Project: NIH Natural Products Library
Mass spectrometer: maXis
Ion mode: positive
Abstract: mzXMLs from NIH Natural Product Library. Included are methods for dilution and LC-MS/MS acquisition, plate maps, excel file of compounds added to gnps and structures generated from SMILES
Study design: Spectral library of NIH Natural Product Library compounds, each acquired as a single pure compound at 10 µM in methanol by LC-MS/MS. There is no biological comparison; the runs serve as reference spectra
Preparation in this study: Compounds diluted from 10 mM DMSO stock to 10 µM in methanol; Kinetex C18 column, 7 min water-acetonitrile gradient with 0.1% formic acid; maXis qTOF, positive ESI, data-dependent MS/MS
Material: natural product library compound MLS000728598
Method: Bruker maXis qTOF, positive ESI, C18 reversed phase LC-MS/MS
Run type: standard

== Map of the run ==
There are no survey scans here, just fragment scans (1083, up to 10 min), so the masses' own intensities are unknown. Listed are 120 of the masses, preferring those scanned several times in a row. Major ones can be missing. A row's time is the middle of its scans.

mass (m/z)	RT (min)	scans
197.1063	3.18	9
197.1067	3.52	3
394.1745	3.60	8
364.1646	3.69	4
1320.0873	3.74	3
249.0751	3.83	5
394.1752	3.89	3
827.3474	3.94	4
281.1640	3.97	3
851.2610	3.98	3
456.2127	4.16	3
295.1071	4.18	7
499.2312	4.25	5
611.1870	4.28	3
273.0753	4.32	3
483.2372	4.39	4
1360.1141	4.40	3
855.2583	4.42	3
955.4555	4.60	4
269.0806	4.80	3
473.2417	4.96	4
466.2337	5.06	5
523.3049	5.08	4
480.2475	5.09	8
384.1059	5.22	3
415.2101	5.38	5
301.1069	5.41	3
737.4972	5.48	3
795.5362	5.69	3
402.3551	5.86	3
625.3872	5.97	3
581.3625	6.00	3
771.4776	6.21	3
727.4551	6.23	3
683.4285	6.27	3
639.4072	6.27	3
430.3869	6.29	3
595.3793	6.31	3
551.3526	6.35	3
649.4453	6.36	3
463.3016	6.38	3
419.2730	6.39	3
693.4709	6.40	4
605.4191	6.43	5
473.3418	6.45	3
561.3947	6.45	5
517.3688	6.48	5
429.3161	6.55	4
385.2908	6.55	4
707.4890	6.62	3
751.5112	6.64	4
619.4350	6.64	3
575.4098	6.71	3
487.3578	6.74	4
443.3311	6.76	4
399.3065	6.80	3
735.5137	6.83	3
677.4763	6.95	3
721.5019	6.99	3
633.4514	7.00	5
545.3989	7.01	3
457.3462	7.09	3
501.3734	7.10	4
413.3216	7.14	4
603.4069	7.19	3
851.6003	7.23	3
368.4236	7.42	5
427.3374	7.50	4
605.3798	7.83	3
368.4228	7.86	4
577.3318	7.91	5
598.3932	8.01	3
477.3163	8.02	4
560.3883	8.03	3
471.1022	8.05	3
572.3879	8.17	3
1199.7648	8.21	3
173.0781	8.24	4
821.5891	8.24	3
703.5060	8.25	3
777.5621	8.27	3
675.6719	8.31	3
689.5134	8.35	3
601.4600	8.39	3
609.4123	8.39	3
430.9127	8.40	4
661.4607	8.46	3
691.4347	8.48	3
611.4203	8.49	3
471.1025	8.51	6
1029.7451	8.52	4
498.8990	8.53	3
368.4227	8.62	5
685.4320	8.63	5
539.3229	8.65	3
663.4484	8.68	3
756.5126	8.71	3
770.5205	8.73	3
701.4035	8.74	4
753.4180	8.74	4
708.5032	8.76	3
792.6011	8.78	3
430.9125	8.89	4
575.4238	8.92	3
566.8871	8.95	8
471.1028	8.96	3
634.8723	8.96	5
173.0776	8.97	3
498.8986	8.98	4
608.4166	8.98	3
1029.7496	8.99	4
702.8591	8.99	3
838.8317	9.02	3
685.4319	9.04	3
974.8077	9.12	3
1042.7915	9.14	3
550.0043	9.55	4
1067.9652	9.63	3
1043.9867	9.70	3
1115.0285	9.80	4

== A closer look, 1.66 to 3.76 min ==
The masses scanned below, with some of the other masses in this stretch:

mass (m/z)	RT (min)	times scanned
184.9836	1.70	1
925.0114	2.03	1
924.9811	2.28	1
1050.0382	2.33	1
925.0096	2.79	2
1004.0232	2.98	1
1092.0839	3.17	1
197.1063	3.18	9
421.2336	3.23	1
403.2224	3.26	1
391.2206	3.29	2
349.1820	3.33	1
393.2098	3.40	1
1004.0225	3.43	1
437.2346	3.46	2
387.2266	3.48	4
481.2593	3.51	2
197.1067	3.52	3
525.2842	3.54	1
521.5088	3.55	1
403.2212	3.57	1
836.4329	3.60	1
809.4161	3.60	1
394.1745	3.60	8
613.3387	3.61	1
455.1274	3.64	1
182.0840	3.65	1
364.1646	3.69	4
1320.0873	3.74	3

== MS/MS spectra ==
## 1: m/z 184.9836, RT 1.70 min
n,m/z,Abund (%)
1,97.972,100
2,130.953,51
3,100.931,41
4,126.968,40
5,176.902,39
Ion formula probably C3H6O7P+. Much of the strong signal is not assigned to this ion.

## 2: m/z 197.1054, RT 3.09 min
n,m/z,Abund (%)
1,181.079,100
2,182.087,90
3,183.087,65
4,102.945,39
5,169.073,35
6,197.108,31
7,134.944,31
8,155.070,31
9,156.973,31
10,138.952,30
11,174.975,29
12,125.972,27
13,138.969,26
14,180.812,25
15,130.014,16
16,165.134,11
Ion formula C13H13N2+; adduct and structure open. This scan alone may not settle the call. Much of the strong signal is not assigned to this ion.

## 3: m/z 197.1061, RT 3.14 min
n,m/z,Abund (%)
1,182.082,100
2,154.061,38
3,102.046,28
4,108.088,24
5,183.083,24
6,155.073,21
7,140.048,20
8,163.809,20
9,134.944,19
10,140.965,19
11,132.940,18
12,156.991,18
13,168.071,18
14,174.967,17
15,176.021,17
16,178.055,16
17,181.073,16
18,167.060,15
C13H13N2+; most likely C13H12N2 as [M+H]+. No structure assigned. Much of the strong signal is not assigned to this ion.

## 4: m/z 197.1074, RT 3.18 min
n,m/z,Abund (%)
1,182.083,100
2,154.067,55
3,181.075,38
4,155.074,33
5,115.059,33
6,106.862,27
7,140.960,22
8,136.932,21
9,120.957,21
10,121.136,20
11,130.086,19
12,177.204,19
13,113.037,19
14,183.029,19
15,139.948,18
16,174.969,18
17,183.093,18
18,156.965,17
C13H13N2+; most likely C13H12N2 as [M+H]+. No structure assigned. Much of the strong signal is not assigned to this ion.

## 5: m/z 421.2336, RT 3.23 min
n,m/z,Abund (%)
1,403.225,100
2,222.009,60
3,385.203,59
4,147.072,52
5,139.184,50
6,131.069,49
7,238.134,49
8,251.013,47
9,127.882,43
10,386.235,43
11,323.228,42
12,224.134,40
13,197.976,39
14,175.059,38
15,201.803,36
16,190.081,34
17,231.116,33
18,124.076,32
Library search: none. No formula scored well. Neutral losses: H2O to 403.225.

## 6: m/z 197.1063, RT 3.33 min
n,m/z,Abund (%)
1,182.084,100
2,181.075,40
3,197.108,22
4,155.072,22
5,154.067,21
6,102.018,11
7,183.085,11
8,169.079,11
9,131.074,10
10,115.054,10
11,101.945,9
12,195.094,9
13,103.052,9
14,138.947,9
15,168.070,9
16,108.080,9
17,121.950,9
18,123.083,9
C13H13N2+; most likely C13H12N2 as [M+H]+. No structure assigned.
Peak assignments: 108.080: C7H10N+ loss of C6H3N; 115.054: C9H7+ loss of C4H6N2; 154.067: C11H8N+ loss of C2H5N; 181.075: C12H9N2+ loss of CH4; 197.108: precursor

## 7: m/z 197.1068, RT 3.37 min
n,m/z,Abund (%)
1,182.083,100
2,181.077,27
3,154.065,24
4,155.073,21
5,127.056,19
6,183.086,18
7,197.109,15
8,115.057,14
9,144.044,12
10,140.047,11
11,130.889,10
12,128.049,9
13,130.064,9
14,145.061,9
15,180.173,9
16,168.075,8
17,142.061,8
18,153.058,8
C13H13N2+; most likely C13H12N2 as [M+H]+. No structure assigned.
Possible structures for C13H12N2 [M+H]+ (probability): Ethylbeta-carboline, CCc1nccc2c1[nH]c1ccccc12 (0.15); Marinoquinoline G, Cc1c2nccc-2c2ccccc2n1C (0.04); 4-ethyl-3H-pyrrolo[2,3-c]quinoline, CCc1nc2ccccc2c2cc[nH]c12 (0.03); other (0.78)
Peak assignments: 127.056: C10H7+ loss of C3H6N2; 128.049: C9H6N+ loss of C4H7N; 154.065: C11H8N+ loss of C2H5N; 181.077: C12H9N2+ loss of CH4; 197.109: precursor

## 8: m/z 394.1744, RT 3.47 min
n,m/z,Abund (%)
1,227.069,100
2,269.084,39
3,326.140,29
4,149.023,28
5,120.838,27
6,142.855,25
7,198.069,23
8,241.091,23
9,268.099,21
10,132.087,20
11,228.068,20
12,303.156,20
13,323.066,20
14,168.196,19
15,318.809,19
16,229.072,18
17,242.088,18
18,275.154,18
Tentatively Cc1coc2cc3oc(=O)c(CCC(=O)NCCCn4ccnc4)c(C)c3cc12 or a related isomer (C22H23N3O4, [M+H]+). Class: Coumarins and derivatives.
Possible structures for C22H23N3O4 [M+H]+ (probability): Cc1coc2cc3oc(=O)c(CCC(=O)NCCCn4ccnc4)c(C)c3cc12 (0.43); Cc1coc2c(C)c3oc(=O)c(CC(=O)NCCCn4ccnc4)c(C)c3cc12 (0.08); Cc1coc2c1c(C)cc1oc(=O)c(CC(=O)NCCCn3ccnc3)c(C)c12 (0.03); other (0.46)
Peak assignments: 227.069: C14H11O3+ loss of C8H13N3O; 228.068: C13H10NO3+ loss of C9H14N2O; 268.099: C16H14NO3+ loss of C6H10N2O; 275.154: C19H19N2+ loss of C3H5NO4; 326.140: C19H20NO4+ loss of C3H4N2

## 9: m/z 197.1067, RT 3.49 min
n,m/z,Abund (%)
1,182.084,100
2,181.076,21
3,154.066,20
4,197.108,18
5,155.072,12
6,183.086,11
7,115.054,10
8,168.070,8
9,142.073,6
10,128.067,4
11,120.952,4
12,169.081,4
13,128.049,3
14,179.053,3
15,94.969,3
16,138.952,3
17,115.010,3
C13H13N2+; most likely C13H12N2 as [M+H]+. No structure assigned.
Peak assignments: 115.054: C9H7+ loss of C4H6N2; 154.066: C11H8N+ loss of C2H5N; 181.076: C12H9N2+ loss of CH4; 197.108: precursor

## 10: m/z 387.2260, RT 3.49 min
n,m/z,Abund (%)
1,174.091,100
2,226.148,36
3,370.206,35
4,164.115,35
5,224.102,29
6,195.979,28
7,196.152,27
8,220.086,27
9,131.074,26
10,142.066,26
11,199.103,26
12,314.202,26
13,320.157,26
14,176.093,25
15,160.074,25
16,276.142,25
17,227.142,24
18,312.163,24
Ion formula probably C22H31N2O4+.
Peak assignments: 142.066: C10H8N+; 174.091: C11H12NO+; 276.142: C19H18NO+; 370.206: C22H28NO4+ loss of NH3

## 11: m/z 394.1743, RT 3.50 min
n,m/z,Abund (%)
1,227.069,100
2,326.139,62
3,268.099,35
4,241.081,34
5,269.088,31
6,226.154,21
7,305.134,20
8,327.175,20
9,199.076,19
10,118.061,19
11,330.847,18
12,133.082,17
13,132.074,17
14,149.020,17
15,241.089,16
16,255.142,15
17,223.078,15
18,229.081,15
[M+H]+ of C22H23N3O4; best candidate, uncertain: Cc1coc2cc3oc(=O)c(CCC(=O)NCCCn4ccnc4)c(C)c3cc12. Class: Coumarins and derivatives.
Possible structures for C22H23N3O4 [M+H]+ (probability): Cc1coc2cc3oc(=O)c(CCC(=O)NCCCn4ccnc4)c(C)c3cc12 (0.52); Cc1oc2cc3oc(=O)c(CC(=O)NCCCn4ccnc4)c(C)c3cc2c1C (0.05); Cc1coc2c1c(C)cc1oc(=O)c(CC(=O)NCCCn3ccnc3)c(C)c12 (0.04); Cc1coc2c(C)c3oc(=O)c(CC(=O)NCCCn4ccnc4)c(C)c3cc12 (0.04); other (0.35)
Peak assignments: 118.061: C3H8N3O2+; 199.076: C13H11O2+ loss of C9H13N3O2; 223.078: C15H11O2+ loss of C7H13N3O2; 227.069: C14H11O3+ loss of C8H13N3O; 268.099: C16H14NO3+ loss of C6H10N2O; 326.139: C19H20NO4+ loss of C3H4N2

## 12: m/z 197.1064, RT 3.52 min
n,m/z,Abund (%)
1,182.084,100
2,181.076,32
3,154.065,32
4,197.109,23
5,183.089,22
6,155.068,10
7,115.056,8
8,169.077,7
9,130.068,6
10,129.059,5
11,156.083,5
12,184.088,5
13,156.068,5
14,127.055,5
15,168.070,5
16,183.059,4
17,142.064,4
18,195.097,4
C13H13N2+; most likely C13H12N2 as [M+H]+. No structure assigned.
Peak assignments: 115.056: C9H7+ loss of C4H6N2; 127.055: C10H7+ loss of C3H6N2; 154.065: C11H8N+ loss of C2H5N; 169.077: C11H9N2+ loss of C2H4; 181.076: C12H9N2+ loss of CH4; 197.109: precursor

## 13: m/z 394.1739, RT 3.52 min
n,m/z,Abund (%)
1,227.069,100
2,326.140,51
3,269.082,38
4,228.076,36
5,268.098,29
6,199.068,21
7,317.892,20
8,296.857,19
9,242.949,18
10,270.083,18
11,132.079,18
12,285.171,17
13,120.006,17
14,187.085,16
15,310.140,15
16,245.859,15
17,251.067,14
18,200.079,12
Likely Cc1coc2cc3oc(=O)c(CCC(=O)NCCCn4ccnc4)c(C)c3cc12 or a close isomer (C22H23N3O4, [M+H]+). Class: Coumarins and derivatives.
Possible structures for C22H23N3O4 [M+H]+ (probability): Cc1coc2cc3oc(=O)c(CCC(=O)NCCCn4ccnc4)c(C)c3cc12 (0.43); other (0.57)
Peak assignments: 227.069: C14H11O3+ loss of C8H13N3O; 228.076: C12H10N3O2+ loss of C10H14O2; 268.098: C16H14NO3+ loss of C6H10N2O; 269.082: C16H13O4+ loss of C6H11N3; 326.140: C19H20NO4+ loss of C3H4N2

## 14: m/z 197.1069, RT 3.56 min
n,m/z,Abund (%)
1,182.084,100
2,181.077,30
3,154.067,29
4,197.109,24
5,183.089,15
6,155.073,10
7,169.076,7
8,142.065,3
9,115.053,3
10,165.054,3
C13H13N2+; most likely C13H12N2 as [M+H]+. No structure assigned.
Peak assignments: 154.067: C11H8N+ loss of C2H5N; 169.076: C11H9N2+ loss of C2H4; 181.077: C12H9N2+ loss of CH4; 197.109: precursor

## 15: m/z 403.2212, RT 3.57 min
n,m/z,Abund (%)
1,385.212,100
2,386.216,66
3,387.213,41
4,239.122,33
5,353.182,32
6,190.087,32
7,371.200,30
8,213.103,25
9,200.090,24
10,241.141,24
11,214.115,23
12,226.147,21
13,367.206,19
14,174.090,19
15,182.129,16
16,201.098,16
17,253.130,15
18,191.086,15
Ion formula probably C22H31N2O5+.
Peak assignments: 190.087: C11H12NO2+; 191.086: C15H11+; 213.103: C13H13N2O+ loss of C9H18O4; 367.206: C22H27N2O3+ loss of 2 H2O; 371.200: C21H27N2O4+ loss of CH4O; 385.212: C22H29N2O4+ loss of H2O

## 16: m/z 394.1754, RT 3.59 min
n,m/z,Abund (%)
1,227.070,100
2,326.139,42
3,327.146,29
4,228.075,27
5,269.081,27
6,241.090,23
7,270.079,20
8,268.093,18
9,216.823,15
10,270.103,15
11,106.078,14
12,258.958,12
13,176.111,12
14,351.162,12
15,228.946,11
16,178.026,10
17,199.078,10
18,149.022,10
Likely Cc1coc2cc3oc(=O)c(CCC(=O)NCCCn4ccnc4)c(C)c3cc12 (C22H23N3O4, [M+H]+). Class: Coumarins and derivatives.
Possible structures for C22H23N3O4 [M+H]+ (probability): Cc1coc2cc3oc(=O)c(CCC(=O)NCCCn4ccnc4)c(C)c3cc12 (0.83); other (0.17)
Peak assignments: 178.026: C7H4N3O3+; 227.070: C14H11O3+ (piece *Cc1c(C)c2cc3c(C)coc3cc2oc1=O); 269.081: C16H13O4+ (piece *C(=O)CCc1c(C)c2cc3c(C)coc3cc2oc1=O); 270.079: C15H12NO4+ loss of C7H12N2; 326.139: C19H20NO4+ (piece *CCCNC(=O)CCc1c(C)c2cc3c(C)coc3cc2oc1=O)

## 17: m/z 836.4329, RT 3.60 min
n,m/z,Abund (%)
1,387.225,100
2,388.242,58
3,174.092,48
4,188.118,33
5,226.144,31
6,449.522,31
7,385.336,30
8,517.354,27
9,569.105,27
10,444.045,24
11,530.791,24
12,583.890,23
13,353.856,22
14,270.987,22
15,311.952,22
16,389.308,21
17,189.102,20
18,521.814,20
Tentatively COc1ccc(CNC(=O)CCC(=O)N2CC3CC(C2)c2cccc(=O)n2C3)cc1 or a related isomer (C23H27N3O4, [2M+NH4]+). Another ion of the same compound would help confirm this.
Peak assignments: 174.092: C11H12NO+; 188.118: C11H14N3+; 189.102: C11H13N2O+

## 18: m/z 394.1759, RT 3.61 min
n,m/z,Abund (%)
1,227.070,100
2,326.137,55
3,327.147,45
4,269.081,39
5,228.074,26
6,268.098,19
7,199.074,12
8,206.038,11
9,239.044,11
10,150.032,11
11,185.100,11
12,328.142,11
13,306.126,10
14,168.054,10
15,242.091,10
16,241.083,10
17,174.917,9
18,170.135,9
[M+H]+ of C22H23N3O4; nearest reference Cc1coc2cc3oc(=O)c(CCC(=O)NCCCn4ccnc4)c(C)c3cc12, or a close isomer. (Phenylpropanoids and polyketides / Coumarins and derivatives).
Peak assignments: 227.070: C14H11O3+ loss of C8H13N3O; 242.091: C13H12N3O2+ loss of C9H12O2; 268.098: C16H14NO3+ loss of C6H10N2O; 269.081: C16H13O4+ loss of C6H11N3; 326.137: C19H20NO4+ loss of C3H4N2

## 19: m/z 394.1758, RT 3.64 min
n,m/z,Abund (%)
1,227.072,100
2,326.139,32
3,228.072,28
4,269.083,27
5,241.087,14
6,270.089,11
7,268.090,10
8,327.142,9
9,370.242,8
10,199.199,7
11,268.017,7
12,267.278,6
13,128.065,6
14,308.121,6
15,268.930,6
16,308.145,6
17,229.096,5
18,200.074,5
Likely Cc1coc2cc3oc(=O)c(CCC(=O)NCCCn4ccnc4)c(C)c3cc12 or a close isomer (C22H23N3O4, [M+H]+). Class: Coumarins and derivatives.
Possible structures for C22H23N3O4 [M+H]+ (probability): Cc1coc2cc3oc(=O)c(CCC(=O)NCCCn4ccnc4)c(C)c3cc12 (0.43); Cc1coc2c(C)c3oc(=O)c(CC(=O)NCCCn4ccnc4)c(C)c3cc12 (0.03); other (0.54)
Peak assignments: 227.072: C14H11O3+ loss of C8H13N3O; 229.096: C13H13N2O2+ loss of C9H11NO2; 241.087: C15H13O3+ loss of C7H11N3O; 269.083: C16H13O4+ loss of C6H11N3; 308.121: C21H14N3+; 326.139: C19H20NO4+ loss of C3H4N2

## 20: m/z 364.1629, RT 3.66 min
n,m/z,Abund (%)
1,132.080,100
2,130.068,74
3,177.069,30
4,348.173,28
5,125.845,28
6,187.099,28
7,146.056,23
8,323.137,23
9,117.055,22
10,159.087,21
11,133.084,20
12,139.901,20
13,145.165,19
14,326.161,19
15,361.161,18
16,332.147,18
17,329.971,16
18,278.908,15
Likely O=C(O)C(Cc1c[nH]c2ccccc12)NC(=O)C1Cc2ccccc2CN1 or a close isomer (C21H21N3O3, [M+H]+).

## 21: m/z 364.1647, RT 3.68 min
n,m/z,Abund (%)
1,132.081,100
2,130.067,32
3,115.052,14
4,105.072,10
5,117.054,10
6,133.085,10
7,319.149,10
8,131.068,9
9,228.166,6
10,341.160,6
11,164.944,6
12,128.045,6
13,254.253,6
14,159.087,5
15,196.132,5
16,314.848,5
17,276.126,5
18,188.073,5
C21H22N3O3+; most likely C21H21N3O3 as [M+H]+. No structure assigned. Class: Carboxylic acids and derivatives.
Possible structures for C21H21N3O3 [M+H]+ (probability): O=C(O)C(Cc1c[nH]c2ccccc12)NC(=O)C1Cc2ccccc2CN1 (0.12); other (0.88)
Peak assignments: 105.072: C8H9+; 115.052: C4H7N2O2+; 117.054: C5H9O3+; 128.045: C4H6N3O2+; 130.067: C9H8N+; 132.081: C9H10N+; 188.073: C11H10NO2+ loss of C10H12N2O; 319.149: C20H19N2O2+ loss of CH3NO

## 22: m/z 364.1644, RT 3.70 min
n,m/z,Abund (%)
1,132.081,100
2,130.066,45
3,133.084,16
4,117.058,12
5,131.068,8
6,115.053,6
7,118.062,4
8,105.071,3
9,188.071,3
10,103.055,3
C21H22N3O3+; most likely C21H21N3O3 as [M+H]+. No structure assigned. Class: Carboxylic acids and derivatives.
Possible structures for C21H21N3O3 [M+H]+ (probability): O=C(O)C(Cc1c[nH]c2ccccc12)NC(=O)C1Cc2ccccc2CN1 (0.12); other (0.88)
Peak assignments: 115.053: C9H7+; 130.066: C9H8N+; 132.081: C9H10N+

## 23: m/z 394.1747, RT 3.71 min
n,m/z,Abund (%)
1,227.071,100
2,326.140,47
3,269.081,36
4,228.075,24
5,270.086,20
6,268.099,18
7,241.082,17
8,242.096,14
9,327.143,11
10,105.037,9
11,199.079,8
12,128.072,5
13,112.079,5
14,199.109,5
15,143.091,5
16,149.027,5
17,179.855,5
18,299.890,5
C22H24N3O4+; most likely C22H23N3O4 as [M+H]+. No structure assigned. Class: Coumarins and derivatives.
Possible structures for C22H23N3O4 [M+H]+ (probability): Cc1coc2cc3oc(=O)c(CCC(=O)NCCCn4ccnc4)c(C)c3cc12 (0.23); other (0.77)
Peak assignments: 128.072: C6H10NO2+; 199.109: C9H15N2O3+ loss of C13H9NO; 227.071: C14H11O3+ loss of C8H13N3O; 242.096: C18H12N+ loss of C4H12N2O4; 268.099: C16H14NO3+ loss of C6H10N2O; 269.081: C16H13O4+ loss of C6H11N3; 270.086: C14H12N3O3+ loss of C8H12O; 326.140: C19H20NO4+ loss of C3H4N2

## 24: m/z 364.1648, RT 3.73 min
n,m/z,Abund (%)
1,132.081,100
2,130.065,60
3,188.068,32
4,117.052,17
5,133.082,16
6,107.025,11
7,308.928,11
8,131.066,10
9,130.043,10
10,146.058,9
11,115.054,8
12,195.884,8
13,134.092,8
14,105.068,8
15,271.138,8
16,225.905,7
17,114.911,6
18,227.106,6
C21H22N3O3+; most likely C21H21N3O3 as [M+H]+. No structure assigned. Class: Carboxylic acids and derivatives.
Possible structures for C21H21N3O3 [M+H]+ (probability): O=C(O)C(Cc1c[nH]c2ccccc12)NC(=O)C1Cc2ccccc2CN1 (0.44); O=C(O)C(Cc1cc2ccccc2[nH]1)NC(=O)C1Cc2ccccc2CN1 (0.07); other (0.49)
Peak assignments: 105.068: C3H9N2O2+; 107.025: C5H3N2O+; 115.054: C9H7+; 130.065: C9H8N+; 132.081: C9H10N+; 134.092: C4H12N3O2+; 146.058: C4H8N3O3+; 227.106: C15H15O2+ loss of C6H7N3O

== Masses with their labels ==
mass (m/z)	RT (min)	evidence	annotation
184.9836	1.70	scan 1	tentatively C3H6O7P+ (the spectrum may be mixed)
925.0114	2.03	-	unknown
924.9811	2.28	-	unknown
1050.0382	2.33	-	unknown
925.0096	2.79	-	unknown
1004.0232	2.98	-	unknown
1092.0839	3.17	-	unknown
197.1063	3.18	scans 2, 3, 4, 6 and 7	probably C13H12N2 [M+H]+ (the spectrum may be mixed)
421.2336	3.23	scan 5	unknown
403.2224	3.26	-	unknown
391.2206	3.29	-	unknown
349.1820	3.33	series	likely a PEG-type polymer or detergent, one of a series with steps of C2H4O
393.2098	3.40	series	likely a PEG-type polymer or detergent, one of a series with steps of C2H4O
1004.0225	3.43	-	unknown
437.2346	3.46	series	likely a PEG-type polymer or detergent, one of a series with steps of C2H4O
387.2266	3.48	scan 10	tentatively C22H31N2O4+
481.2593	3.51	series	likely a PEG-type polymer or detergent, one of a series with steps of C2H4O
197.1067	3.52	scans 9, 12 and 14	probably C13H12N2 [M+H]+
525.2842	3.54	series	likely a PEG-type polymer or detergent, one of a series with steps of C2H4O
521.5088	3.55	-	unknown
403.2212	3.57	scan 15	tentatively C22H31N2O5+
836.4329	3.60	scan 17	tentatively COc1ccc(CNC(=O)CCC(=O)N2CC3CC(C2)c2cccc(=O)n2C3)cc1 or an isomer, C23H27N3O4 [2M+NH4]+
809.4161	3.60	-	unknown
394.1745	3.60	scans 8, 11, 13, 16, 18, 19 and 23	likely Cc1coc2cc3oc(=O)c(CCC(=O)NCCCn4ccnc4)c(C)c3cc12 or an isomer, C22H23N3O4 [M+H]+
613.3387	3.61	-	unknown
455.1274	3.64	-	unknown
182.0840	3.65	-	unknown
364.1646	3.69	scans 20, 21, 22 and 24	likely O=C(O)C(Cc1c[nH]c2ccccc12)NC(=O)C1Cc2ccccc2CN1 or an isomer, C21H21N3O3 [M+H]+
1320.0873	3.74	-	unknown